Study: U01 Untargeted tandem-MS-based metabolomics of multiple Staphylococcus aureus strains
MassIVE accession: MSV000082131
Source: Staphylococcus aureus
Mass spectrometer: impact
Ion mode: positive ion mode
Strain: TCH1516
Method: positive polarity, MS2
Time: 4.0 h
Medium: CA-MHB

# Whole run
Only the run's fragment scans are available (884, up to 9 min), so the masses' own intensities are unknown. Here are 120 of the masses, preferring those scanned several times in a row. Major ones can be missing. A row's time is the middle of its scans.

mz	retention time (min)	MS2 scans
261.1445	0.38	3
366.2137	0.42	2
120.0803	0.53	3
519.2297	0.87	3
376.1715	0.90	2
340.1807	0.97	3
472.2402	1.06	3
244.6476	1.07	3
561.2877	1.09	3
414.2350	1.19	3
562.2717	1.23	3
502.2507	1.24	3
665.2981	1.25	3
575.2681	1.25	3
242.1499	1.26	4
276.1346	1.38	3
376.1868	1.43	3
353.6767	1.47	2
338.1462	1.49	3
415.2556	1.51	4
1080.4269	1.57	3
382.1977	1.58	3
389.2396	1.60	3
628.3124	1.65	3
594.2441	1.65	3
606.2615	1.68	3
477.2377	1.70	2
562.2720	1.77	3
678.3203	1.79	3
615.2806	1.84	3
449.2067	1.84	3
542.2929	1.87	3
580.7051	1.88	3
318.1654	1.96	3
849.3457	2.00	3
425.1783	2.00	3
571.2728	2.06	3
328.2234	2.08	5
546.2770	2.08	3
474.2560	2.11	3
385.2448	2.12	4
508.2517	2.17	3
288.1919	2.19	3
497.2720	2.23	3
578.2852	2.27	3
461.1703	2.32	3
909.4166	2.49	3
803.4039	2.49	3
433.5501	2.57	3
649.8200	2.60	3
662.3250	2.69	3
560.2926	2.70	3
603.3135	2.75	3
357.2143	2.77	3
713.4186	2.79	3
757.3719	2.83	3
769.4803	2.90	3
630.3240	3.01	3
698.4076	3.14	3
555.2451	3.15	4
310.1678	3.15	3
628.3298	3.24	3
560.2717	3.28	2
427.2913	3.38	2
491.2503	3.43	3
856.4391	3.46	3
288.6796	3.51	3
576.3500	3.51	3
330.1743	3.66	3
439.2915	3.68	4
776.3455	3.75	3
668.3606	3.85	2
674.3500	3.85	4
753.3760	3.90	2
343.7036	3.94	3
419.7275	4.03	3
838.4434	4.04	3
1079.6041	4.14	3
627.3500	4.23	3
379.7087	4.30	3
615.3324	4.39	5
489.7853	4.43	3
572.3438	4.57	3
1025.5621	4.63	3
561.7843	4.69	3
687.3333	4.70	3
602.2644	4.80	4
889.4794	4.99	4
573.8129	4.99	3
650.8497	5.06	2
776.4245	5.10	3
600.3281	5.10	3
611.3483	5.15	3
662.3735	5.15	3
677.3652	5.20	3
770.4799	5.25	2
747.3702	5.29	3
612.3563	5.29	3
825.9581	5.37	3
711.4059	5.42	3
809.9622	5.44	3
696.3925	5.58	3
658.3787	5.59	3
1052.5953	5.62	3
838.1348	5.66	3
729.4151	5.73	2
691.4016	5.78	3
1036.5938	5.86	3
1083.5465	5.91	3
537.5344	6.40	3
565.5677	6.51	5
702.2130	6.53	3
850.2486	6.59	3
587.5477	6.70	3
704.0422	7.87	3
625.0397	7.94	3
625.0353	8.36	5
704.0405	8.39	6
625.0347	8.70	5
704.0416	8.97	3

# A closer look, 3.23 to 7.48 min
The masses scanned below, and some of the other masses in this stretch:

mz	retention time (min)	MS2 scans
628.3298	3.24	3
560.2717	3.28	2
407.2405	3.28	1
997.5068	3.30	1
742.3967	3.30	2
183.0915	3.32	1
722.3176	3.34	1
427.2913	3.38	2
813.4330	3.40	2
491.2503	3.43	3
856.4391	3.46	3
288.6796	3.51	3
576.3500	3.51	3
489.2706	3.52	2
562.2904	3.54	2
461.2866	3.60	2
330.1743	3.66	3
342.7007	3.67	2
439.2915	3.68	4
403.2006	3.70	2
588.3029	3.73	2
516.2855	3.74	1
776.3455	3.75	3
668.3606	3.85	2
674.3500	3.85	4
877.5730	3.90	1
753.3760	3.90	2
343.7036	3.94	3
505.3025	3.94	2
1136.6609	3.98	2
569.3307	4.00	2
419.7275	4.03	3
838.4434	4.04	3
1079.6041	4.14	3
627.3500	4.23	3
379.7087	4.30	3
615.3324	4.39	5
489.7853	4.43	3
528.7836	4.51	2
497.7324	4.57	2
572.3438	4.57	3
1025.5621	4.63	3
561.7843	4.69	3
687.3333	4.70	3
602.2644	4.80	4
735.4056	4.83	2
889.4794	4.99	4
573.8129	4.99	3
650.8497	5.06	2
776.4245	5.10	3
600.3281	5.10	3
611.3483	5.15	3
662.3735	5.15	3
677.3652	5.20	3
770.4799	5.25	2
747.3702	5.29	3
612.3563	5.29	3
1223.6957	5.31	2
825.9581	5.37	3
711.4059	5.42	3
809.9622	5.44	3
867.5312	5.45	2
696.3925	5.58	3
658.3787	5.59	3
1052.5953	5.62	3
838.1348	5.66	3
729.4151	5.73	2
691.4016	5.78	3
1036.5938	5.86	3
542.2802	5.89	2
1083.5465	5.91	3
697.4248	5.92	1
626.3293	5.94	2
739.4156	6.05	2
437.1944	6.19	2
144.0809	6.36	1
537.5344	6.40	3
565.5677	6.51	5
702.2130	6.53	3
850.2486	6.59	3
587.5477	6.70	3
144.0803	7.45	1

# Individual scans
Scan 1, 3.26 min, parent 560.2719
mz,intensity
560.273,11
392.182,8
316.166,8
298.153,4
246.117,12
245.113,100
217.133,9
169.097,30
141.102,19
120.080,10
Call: [M+H]+ of C27H37N5O8; probably CC(N)C(=O)N1CCCC1C(=O)NC(Cc1ccccc1)C(=O)N1CCCC1C(=O)NC(CCC(=O)O)C(=O)O or a near isomer.
Peak formulas, by exact mass: m/z 560.273 C27H38N5O8+ precursor; m/z 298.153 C17H20N3O2+; m/z 245.113 C10H17N2O5+; m/z 217.133 C13H17N2O+; m/z 169.097 C8H13N2O2+; m/z 141.102 C7H13N2O+; m/z 120.080 C8H10N+

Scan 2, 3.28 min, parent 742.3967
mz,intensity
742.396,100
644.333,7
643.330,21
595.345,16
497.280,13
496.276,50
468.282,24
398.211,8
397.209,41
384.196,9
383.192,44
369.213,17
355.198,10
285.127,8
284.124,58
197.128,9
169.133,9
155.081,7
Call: Tentatively CCC(C)C(NC(=O)C(CCC(=O)O)NC(=O)CNC(=O)C1CCCN1C(=O)C(N)C(C)C)C(=O)NC(C(=O)NC(CCC(=O)O)C(=O)O)C(C)C or a related isomer (C33H55N7O12, [M+H]+).
Peak formulas, by exact mass: m/z 742.396 C33H56N7O12+ precursor; m/z 643.330 C28H47N6O11+ (C5H9NO lost); m/z 197.128 C10H17N2O2+; m/z 169.133 C9H17N2O+; m/z 155.081 C7H11N2O2+

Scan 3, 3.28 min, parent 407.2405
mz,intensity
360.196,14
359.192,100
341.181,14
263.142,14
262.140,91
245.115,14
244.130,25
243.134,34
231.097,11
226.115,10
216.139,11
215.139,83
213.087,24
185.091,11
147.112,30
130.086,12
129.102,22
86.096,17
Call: Fragments with one fitting formula: 86.096 C5H12N+. Possible markers: 86.096 (leucine or isoleucine immonium). No formula scored well. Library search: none.

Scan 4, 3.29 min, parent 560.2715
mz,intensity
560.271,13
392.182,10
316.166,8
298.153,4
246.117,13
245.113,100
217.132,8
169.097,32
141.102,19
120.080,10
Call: [M+H]+ of C27H37N5O8; probably CC(N)C(=O)N1CCCC1C(=O)NC(Cc1ccccc1)C(=O)N1CCCC1C(=O)NC(CCC(=O)O)C(=O)O or a near isomer.
Peak formulas, by exact mass: m/z 560.271 C27H38N5O8+ precursor; m/z 298.153 C17H20N3O2+; m/z 245.113 C10H17N2O5+; m/z 217.132 C13H17N2O+; m/z 169.097 C8H13N2O2+; m/z 141.102 C7H13N2O+; m/z 120.080 C8H10N+

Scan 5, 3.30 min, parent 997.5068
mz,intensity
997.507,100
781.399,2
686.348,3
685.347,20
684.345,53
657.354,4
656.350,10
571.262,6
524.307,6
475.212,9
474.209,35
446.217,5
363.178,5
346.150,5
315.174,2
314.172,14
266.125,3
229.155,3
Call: Likely formula C46H68N12O13 ([M+H]+, ion C46H69N12O13+).
Chance of each structure for C46H68N12O13 [M+H]+: CC(C)CC(NC(=O)C1CCCN1C(=O)C(CCC(N)=O)NC(=O)C(Cc1cnc[nH]1)NC(=O)C1CCCN1C(=O)C1CCC(=O)N1)C(=O)N1CCCC1C(=O)N1CCCC1C(=O)NC(C(=O)O)C(C)O (in silico) 0.08; CCC(C)C(NC(=O)C1CCCN1C(=O)C(CCC(N)=O)NC(=O)C(Cc1cnc[nH]1)NC(=O)C1CCCN1C(=O)C1CCC(=O)N1)C(=O)N1CCCC1C(=O)N1CCCC1C(=O)NC(C(=O)O)C(C)O (in silico) 0.03; not listed 0.89
Peak formulas, by exact mass: m/z 997.507 C46H69N12O13+ precursor; m/z 266.125 C11H16N5O3+; m/z 229.155 C11H21N2O3+

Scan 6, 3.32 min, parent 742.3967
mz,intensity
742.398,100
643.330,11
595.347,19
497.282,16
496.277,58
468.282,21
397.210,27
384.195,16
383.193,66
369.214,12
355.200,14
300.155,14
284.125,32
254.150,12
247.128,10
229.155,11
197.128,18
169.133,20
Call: Tentatively CCC(C)C(NC(=O)C(CCC(=O)O)NC(=O)CNC(=O)C1CCCN1C(=O)C(N)C(C)C)C(=O)NC(C(=O)NC(CCC(=O)O)C(=O)O)C(C)C or a related isomer (C33H55N7O12, [M+H]+).
Peak formulas, by exact mass: m/z 742.398 C33H56N7O12+ precursor; m/z 643.330 C28H47N6O11+ (C5H9NO lost); m/z 355.200 C21H27N2O3+; m/z 254.150 C12H20N3O3+; m/z 229.155 C11H21N2O3+; m/z 197.128 C10H17N2O2+; m/z 169.133 C9H17N2O+

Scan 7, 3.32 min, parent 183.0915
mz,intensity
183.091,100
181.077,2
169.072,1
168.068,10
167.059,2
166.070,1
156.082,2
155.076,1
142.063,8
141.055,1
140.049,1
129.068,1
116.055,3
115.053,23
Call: Composition C12H11N2+; not identified further.
Peak formulas, by exact mass: m/z 183.091 C12H11N2+ precursor; m/z 167.059 C11H7N2+ (CH4 lost); m/z 142.063 C10H8N+ (C2H3N lost); m/z 140.049 C10H6N+ (C2H5N lost); m/z 129.068 C10H9+ (C2H2N2 lost); m/z 115.053 C9H7+ (C3H4N2 lost)

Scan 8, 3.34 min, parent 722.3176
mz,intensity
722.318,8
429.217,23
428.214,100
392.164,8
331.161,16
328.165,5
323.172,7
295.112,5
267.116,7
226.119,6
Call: Likely formula C32H47N7O10S ([M+H]+, ion C32H48N7O10S+). This scan alone may not settle the call.
Chance of each structure for C32H47N7O10S [M+H]+: CS(=O)CCC(N)C(=O)NC(Cc1ccccc1)C(=O)N1CCCC1C(=O)N1CCCC1C(=O)NC(CCC(N)=O)C(=O)NC(CO)C(=O)O (in silico) 0.14; not listed 0.86
Peak formulas, by exact mass: m/z 722.318 C32H48N7O10S+ precursor; m/z 226.119 C10H16N3O3+

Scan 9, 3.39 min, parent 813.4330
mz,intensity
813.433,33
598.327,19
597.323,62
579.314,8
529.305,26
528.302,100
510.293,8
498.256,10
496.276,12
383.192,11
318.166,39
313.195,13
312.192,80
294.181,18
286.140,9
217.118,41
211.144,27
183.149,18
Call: Likely formula C36H60N8O13 ([M+H]+, ion C36H61N8O13+).
Peak formulas, by exact mass: m/z 813.433 C36H61N8O13+ precursor; m/z 294.181 C15H24N3O3+; m/z 211.144 C11H19N2O2+; m/z 183.149 C10H19N2O+

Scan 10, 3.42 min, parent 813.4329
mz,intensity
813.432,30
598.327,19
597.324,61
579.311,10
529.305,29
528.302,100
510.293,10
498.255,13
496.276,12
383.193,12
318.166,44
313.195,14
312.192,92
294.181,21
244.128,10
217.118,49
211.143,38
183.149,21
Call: Likely formula C36H60N8O13 ([M+H]+, ion C36H61N8O13+).
Peak formulas, by exact mass: m/z 813.432 C36H61N8O13+ precursor; m/z 294.181 C15H24N3O3+; m/z 211.143 C11H19N2O2+; m/z 183.149 C10H19N2O+

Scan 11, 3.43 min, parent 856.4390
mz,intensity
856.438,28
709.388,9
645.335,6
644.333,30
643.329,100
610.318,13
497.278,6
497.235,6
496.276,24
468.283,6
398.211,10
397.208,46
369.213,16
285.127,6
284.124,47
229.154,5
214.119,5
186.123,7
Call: Likely formula C37H61N9O14 ([M+H]+, ion C37H62N9O14+).
Chance of each structure for C37H61N9O14 [M+H]+: CCC(C)C(NC(=O)C(CCC(=O)O)NC(=O)CNC(=O)C1CCCN1C(=O)C(NC(=O)C(N)CC(N)=O)C(C)C)C(=O)NC(C(=O)NC(CCC(=O)O)C(=O)O)C(C)C (in silico) 0.07; CC(C)CC(NC(=O)C(CCC(=O)O)NC(=O)CNC(=O)C1CCCN1C(=O)C(NC(=O)C(N)CC(N)=O)C(C)C)C(=O)NC(C(=O)NC(CCC(=O)O)C(=O)O)C(C)C (in silico) 0.04; not listed 0.89
Peak formulas, by exact mass: m/z 856.438 C37H62N9O14+ precursor; m/z 229.154 C11H21N2O3+; m/z 214.119 C9H16N3O3+; m/z 186.123 C8H16N3O2+

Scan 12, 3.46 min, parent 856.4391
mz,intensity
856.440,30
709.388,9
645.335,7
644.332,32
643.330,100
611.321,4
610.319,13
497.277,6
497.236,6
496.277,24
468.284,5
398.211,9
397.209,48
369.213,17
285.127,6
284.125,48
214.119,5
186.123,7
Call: Likely formula C37H61N9O14 ([M+H]+, ion C37H62N9O14+).
Chance of each structure for C37H61N9O14 [M+H]+: CCC(C)C(NC(=O)C(CCC(=O)O)NC(=O)CNC(=O)C1CCCN1C(=O)C(NC(=O)C(N)CC(N)=O)C(C)C)C(=O)NC(C(=O)NC(CCC(=O)O)C(=O)O)C(C)C (in silico) 0.07; CC(C)CC(NC(=O)C(CCC(=O)O)NC(=O)CNC(=O)C1CCCN1C(=O)C(NC(=O)C(N)CC(N)=O)C(C)C)C(=O)NC(C(=O)NC(CCC(=O)O)C(=O)O)C(C)C (in silico) 0.04; not listed 0.89
Peak formulas, by exact mass: m/z 856.440 C37H62N9O14+ precursor; m/z 214.119 C9H16N3O3+; m/z 186.123 C8H16N3O2+

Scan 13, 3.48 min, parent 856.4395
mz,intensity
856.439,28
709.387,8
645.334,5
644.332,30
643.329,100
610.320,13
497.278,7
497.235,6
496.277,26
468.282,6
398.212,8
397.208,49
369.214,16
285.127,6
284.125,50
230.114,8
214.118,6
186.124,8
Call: Likely formula C37H61N9O14 ([M+H]+, ion C37H62N9O14+).
Chance of each structure for C37H61N9O14 [M+H]+: CCC(C)C(NC(=O)C(CCC(=O)O)NC(=O)CNC(=O)C1CCCN1C(=O)C(NC(=O)C(N)CC(N)=O)C(C)C)C(=O)NC(C(=O)NC(CCC(=O)O)C(=O)O)C(C)C (in silico) 0.07; CC(C)CC(NC(=O)C(CCC(=O)O)NC(=O)CNC(=O)C1CCCN1C(=O)C(NC(=O)C(N)CC(N)=O)C(C)C)C(=O)NC(C(=O)NC(CCC(=O)O)C(=O)O)C(C)C (in silico) 0.04; not listed 0.89
Peak formulas, by exact mass: m/z 856.439 C37H62N9O14+ precursor; m/z 214.118 C9H16N3O3+; m/z 186.124 C8H16N3O2+

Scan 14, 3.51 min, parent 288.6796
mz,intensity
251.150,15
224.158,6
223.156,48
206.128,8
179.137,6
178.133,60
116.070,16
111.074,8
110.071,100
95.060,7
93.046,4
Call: No formula scored well. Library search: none.

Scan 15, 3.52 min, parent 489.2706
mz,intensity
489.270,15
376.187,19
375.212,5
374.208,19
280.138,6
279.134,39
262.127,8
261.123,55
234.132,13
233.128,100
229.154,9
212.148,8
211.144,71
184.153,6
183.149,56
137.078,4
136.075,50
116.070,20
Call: Tentatively CC(C)CC(N)C(=O)N1CCCC1C(=O)NC(Cc1ccc(O)cc1)C(=O)N1CCCC1C(=O)O or a related isomer (C25H36N4O6, [M+H]+).
Chance of each structure for C25H36N4O6 [M+H]+: CC(C)CC(N)C(=O)N1CCCC1C(=O)NC(Cc1ccc(O)cc1)C(=O)N1CCCC1C(=O)O 0.34; CCC(C)C(N)C(=O)N1CCCC1C(=O)NC(Cc1ccc(O)cc1)C(=O)N1CCCC1C(=O)O (in silico) 0.06; not listed 0.60
Peak formulas, by exact mass: m/z 489.270 C25H37N4O6+ precursor; m/z 374.208 C20H28N3O4+ (C5H9NO2 lost); m/z 279.134 C14H19N2O4+; m/z 261.123 C14H17N2O3+; m/z 233.128 C13H17N2O2+; m/z 229.154 C11H21N2O3+; m/z 211.144 C11H19N2O2+; m/z 183.149 C10H19N2O+; m/z 136.075 C8H10NO+; m/z 116.070 C5H10NO2+

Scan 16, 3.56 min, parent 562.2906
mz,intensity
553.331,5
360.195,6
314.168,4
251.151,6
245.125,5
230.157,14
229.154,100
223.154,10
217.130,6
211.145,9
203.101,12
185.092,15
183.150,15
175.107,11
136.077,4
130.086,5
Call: Likely formula C24H43N5O8S ([M+H]+, ion C24H44N5O8S+).
Peak formulas, by exact mass: m/z 229.154 C11H21N2O3+; m/z 211.145 C11H19N2O2+; m/z 203.101 C8H15N2O4+; m/z 185.092 C8H13N2O3+; m/z 183.150 C10H19N2O+; m/z 175.107 C7H15N2O3+; m/z 130.086 C6H12NO2+

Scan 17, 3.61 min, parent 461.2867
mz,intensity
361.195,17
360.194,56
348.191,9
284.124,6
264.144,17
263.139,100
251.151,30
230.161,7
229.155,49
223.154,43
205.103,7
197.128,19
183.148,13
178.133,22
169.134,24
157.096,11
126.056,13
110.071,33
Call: Fragments with one fitting formula: 169.134 C9H17N2O+, 126.056 C6H8NO2+. No formula scored well. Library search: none.

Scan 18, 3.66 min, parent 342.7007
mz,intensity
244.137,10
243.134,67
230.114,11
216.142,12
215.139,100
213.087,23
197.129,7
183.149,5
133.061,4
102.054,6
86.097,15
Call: Fragments with one fitting formula: 102.054 C4H8NO2+, 86.097 C5H12N+. No formula scored well. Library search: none.

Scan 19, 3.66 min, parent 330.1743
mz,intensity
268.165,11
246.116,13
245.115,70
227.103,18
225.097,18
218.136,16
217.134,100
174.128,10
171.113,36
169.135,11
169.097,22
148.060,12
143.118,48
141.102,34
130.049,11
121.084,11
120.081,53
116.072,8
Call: Fragments with one fitting formula: 120.081 C8H10N+. Possible markers: 120.081 (phenylalanine immonium). No formula scored well. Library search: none.

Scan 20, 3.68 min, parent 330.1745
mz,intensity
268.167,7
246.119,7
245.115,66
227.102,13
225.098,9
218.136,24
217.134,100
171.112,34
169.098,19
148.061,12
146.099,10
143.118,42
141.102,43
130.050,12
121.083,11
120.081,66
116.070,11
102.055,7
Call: Fragments with one fitting formula: 130.050 C5H8NO3+, 120.081 C8H10N+, 116.070 C5H10NO2+, 102.055 C4H8NO2+. Possible markers: 120.081 (phenylalanine immonium). No formula scored well. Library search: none.

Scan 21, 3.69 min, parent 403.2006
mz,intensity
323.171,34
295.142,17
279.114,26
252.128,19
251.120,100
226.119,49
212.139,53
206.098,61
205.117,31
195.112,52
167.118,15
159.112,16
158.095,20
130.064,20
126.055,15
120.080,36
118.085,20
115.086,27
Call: Fragments with one fitting formula: 118.085 C5H12NO2+, 115.086 C5H11N2O+. No formula scored well. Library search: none.

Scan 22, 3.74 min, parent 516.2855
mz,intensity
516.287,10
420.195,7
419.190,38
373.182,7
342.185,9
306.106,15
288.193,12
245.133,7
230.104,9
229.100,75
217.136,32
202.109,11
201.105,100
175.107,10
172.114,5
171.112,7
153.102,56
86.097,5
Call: Likely formula C23H41N5O6S ([M+H]+, ion C23H42N5O6S+).
Chance of each structure for C23H41N5O6S [M+H]+: CSCCC(NC(=O)C1CCCN1)C(=O)NC(CC(C)C)C(=O)NCC(=O)NC(C(=O)O)C(C)C (in silico) 0.16; not listed 0.84
Peak formulas, by exact mass: m/z 516.287 C23H42N5O6S+ precursor; m/z 217.136 C10H21N2OS+; m/z 201.105 C9H17N2OS+; m/z 175.107 C7H15N2O3+; m/z 172.114 C9H18NS+; m/z 171.112 C8H15N2O2+; m/z 153.102 C8H13N2O+; m/z 86.097 C5H12N+

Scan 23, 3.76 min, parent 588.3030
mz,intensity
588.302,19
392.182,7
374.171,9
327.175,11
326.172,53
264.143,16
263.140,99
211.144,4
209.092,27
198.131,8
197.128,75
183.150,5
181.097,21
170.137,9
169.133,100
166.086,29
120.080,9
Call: [M+H]+ of C29H41N5O8; probably CC(C)C(NC(=O)C1CCCN1)C(=O)NC(CCC(=O)O)C(=O)N1CCCC1C(=O)NC(Cc1ccccc1)C(=O)O or a near isomer.
Peak formulas, by exact mass: m/z 588.302 C29H42N5O8+ precursor; m/z 374.171 C19H24N3O5+; m/z 263.140 C14H19N2O3+; m/z 211.144 C11H19N2O2+; m/z 209.092 C10H13N2O3+; m/z 197.128 C10H17N2O2+; m/z 183.150 C10H19N2O+; m/z 181.097 C9H13N2O2+; m/z 169.133 C9H17N2O+; m/z 166.086 C9H12NO2+; m/z 120.080 C8H10N+

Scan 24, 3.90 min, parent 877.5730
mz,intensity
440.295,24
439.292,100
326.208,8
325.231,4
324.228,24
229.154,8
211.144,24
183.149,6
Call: Composition C44H77N8O10+; not identified further.
Peak formulas, by exact mass: m/z 324.228 C17H30N3O3+; m/z 229.154 C11H21N2O3+; m/z 211.144 C11H19N2O2+; m/z 183.149 C10H19N2O+

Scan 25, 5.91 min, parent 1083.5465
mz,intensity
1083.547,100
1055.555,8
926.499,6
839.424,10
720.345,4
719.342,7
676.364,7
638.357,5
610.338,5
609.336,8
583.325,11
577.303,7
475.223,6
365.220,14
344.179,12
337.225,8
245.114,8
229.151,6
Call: Losses from the precursor: CO to 1055.555. No formula scored well. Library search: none.

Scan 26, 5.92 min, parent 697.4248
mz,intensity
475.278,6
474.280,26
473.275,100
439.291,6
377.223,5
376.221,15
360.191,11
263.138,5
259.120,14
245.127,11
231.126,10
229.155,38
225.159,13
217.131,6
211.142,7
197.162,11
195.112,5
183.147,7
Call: Likely formula C37H56N6O7 ([M+H]+, ion C37H57N6O7+).
Peak formulas, by exact mass: m/z 376.221 C20H30N3O4+; m/z 360.191 C19H26N3O4+; m/z 263.138 C14H19N2O3+; m/z 245.127 C14H17N2O2+; m/z 229.155 C11H21N2O3+; m/z 225.159 C12H21N2O2+; m/z 211.142 C11H19N2O2+; m/z 195.112 C10H15N2O2+; m/z 183.147 C10H19N2O+

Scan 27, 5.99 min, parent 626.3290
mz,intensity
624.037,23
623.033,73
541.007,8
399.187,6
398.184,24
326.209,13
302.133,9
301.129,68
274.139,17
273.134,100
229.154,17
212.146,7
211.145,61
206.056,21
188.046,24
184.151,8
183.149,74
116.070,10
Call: Likely formula C31H43N7O7 ([M+H]+, ion C31H44N7O7+).
Peak formulas, by exact mass: m/z 398.184 C20H24N5O4+; m/z 229.154 C11H21N2O3+; m/z 211.145 C11H19N2O2+; m/z 206.056 C9H8N3O3+; m/z 188.046 C9H6N3O2+; m/z 183.149 C10H19N2O+; m/z 116.070 C5H10NO2+

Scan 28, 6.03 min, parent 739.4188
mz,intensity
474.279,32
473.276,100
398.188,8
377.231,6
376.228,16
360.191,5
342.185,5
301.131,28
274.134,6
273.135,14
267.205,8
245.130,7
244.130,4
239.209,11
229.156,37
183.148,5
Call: Likely formula C37H54N8O8 ([M+H]+, ion C37H55N8O8+). This scan alone may not settle the call.
Peak formulas, by exact mass: m/z 183.148 C10H19N2O+

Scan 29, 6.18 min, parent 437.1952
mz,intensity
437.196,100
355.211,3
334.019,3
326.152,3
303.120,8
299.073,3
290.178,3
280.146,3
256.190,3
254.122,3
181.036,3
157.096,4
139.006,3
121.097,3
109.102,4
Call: Composition C24H30NaO6+; not identified further. This scan alone may not settle the call.

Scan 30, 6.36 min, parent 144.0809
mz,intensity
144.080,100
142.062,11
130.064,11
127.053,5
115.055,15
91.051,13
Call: Composition C10H10N+; not identified further.
Peak formulas, by exact mass: m/z 144.080 C10H10N+ precursor; m/z 130.064 C9H8N+ (CH2 lost); m/z 127.053 C10H7+ (NH3 lost); m/z 115.055 C9H7+ (CH3N lost)

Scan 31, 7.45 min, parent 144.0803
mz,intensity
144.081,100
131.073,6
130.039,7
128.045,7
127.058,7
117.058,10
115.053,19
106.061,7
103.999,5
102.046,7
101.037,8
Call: Composition C10H10N+; not identified further.
Peak formulas, by exact mass: m/z 144.081 C10H10N+ precursor; m/z 115.053 C9H7+ (CH3N lost); m/z 101.037 C8H5+ (C2H5N lost)

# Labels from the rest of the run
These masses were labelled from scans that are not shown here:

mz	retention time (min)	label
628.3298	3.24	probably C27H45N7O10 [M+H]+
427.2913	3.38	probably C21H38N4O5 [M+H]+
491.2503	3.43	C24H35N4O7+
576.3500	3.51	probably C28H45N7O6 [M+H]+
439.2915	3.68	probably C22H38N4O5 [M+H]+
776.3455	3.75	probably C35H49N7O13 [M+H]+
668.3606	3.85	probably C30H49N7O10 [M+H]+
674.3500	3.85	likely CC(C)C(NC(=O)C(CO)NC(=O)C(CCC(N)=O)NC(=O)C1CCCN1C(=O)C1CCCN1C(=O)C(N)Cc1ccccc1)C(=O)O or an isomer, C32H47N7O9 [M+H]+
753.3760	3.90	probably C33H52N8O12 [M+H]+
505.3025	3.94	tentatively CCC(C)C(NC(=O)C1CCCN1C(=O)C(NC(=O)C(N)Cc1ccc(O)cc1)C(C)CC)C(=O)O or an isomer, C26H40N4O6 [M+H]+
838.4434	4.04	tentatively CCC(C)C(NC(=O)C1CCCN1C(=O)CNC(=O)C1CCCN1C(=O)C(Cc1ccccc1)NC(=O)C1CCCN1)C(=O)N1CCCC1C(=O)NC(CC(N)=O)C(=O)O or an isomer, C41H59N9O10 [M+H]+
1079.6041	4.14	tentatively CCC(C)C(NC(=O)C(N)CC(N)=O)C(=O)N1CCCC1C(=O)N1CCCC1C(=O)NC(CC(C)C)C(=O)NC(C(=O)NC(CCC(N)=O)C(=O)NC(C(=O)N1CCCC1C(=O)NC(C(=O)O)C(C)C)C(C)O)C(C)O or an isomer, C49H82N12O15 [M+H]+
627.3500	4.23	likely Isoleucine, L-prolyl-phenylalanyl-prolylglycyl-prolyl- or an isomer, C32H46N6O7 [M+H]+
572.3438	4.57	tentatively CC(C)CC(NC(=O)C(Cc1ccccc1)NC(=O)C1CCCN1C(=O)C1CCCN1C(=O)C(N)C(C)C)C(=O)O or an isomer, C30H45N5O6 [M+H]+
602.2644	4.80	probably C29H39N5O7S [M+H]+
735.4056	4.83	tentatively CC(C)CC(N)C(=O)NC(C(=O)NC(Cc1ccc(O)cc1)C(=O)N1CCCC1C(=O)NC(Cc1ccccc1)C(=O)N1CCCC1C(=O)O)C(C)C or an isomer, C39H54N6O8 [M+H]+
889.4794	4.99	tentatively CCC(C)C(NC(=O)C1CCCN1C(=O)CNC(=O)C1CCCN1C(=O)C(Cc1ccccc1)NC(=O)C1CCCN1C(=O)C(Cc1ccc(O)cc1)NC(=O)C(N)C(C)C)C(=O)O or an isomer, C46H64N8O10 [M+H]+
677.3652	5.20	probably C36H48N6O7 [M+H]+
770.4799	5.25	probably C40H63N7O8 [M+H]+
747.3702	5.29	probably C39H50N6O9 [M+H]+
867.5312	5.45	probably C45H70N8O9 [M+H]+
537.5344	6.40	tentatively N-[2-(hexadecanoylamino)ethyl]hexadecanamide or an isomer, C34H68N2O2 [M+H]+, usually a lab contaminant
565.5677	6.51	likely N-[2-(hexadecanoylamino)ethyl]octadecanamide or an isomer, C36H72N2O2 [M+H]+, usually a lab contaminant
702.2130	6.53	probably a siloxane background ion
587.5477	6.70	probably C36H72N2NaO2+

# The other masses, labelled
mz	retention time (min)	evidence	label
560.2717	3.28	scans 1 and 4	likely CC(N)C(=O)N1CCCC1C(=O)NC(Cc1ccccc1)C(=O)N1CCCC1C(=O)NC(CCC(=O)O)C(=O)O or an isomer, C27H37N5O8 [M+H]+
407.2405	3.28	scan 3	unknown
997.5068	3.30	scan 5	probably C46H68N12O13 [M+H]+
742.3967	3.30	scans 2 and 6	tentatively CCC(C)C(NC(=O)C(CCC(=O)O)NC(=O)CNC(=O)C1CCCN1C(=O)C(N)C(C)C)C(=O)NC(C(=O)NC(CCC(=O)O)C(=O)O)C(C)C or an isomer, C33H55N7O12 [M+H]+
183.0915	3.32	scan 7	C12H11N2+
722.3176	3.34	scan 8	probably C32H47N7O10S [M+H]+
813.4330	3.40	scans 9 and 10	probably C36H60N8O13 [M+H]+
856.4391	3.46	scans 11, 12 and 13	probably C37H61N9O14 [M+H]+
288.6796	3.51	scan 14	unknown
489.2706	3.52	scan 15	tentatively CC(C)CC(N)C(=O)N1CCCC1C(=O)NC(Cc1ccc(O)cc1)C(=O)N1CCCC1C(=O)O or an isomer, C25H36N4O6 [M+H]+
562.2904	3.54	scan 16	probably C24H43N5O8S [M+H]+
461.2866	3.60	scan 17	unknown
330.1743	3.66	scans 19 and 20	unknown
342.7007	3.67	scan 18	unknown
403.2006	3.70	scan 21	unknown
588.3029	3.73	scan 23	likely CC(C)C(NC(=O)C1CCCN1)C(=O)NC(CCC(=O)O)C(=O)N1CCCC1C(=O)NC(Cc1ccccc1)C(=O)O or an isomer, C29H41N5O8 [M+H]+
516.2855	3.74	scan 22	probably C23H41N5O6S [M+H]+
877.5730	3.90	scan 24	C44H77N8O10+
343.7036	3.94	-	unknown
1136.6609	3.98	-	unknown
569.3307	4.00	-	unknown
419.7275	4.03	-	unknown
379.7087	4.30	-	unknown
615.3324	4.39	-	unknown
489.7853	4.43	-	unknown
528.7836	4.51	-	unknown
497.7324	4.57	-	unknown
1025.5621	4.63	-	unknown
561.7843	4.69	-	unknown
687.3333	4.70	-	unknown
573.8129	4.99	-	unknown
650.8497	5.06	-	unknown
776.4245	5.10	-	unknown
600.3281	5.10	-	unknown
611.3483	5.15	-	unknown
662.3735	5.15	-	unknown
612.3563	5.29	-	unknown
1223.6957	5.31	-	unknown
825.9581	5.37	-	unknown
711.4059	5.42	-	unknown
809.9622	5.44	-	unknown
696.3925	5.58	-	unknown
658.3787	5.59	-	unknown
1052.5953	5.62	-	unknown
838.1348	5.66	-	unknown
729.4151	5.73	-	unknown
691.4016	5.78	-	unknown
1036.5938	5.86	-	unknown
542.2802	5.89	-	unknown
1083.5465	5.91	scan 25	unknown
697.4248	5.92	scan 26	probably C37H56N6O7 [M+H]+
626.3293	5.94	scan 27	probably C31H43N7O7 [M+H]+
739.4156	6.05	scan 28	probably C37H54N8O8 [M+H]+
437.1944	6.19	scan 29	probably C24H30NaO6+
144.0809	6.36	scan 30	C10H10N+
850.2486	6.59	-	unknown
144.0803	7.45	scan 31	C10H10N+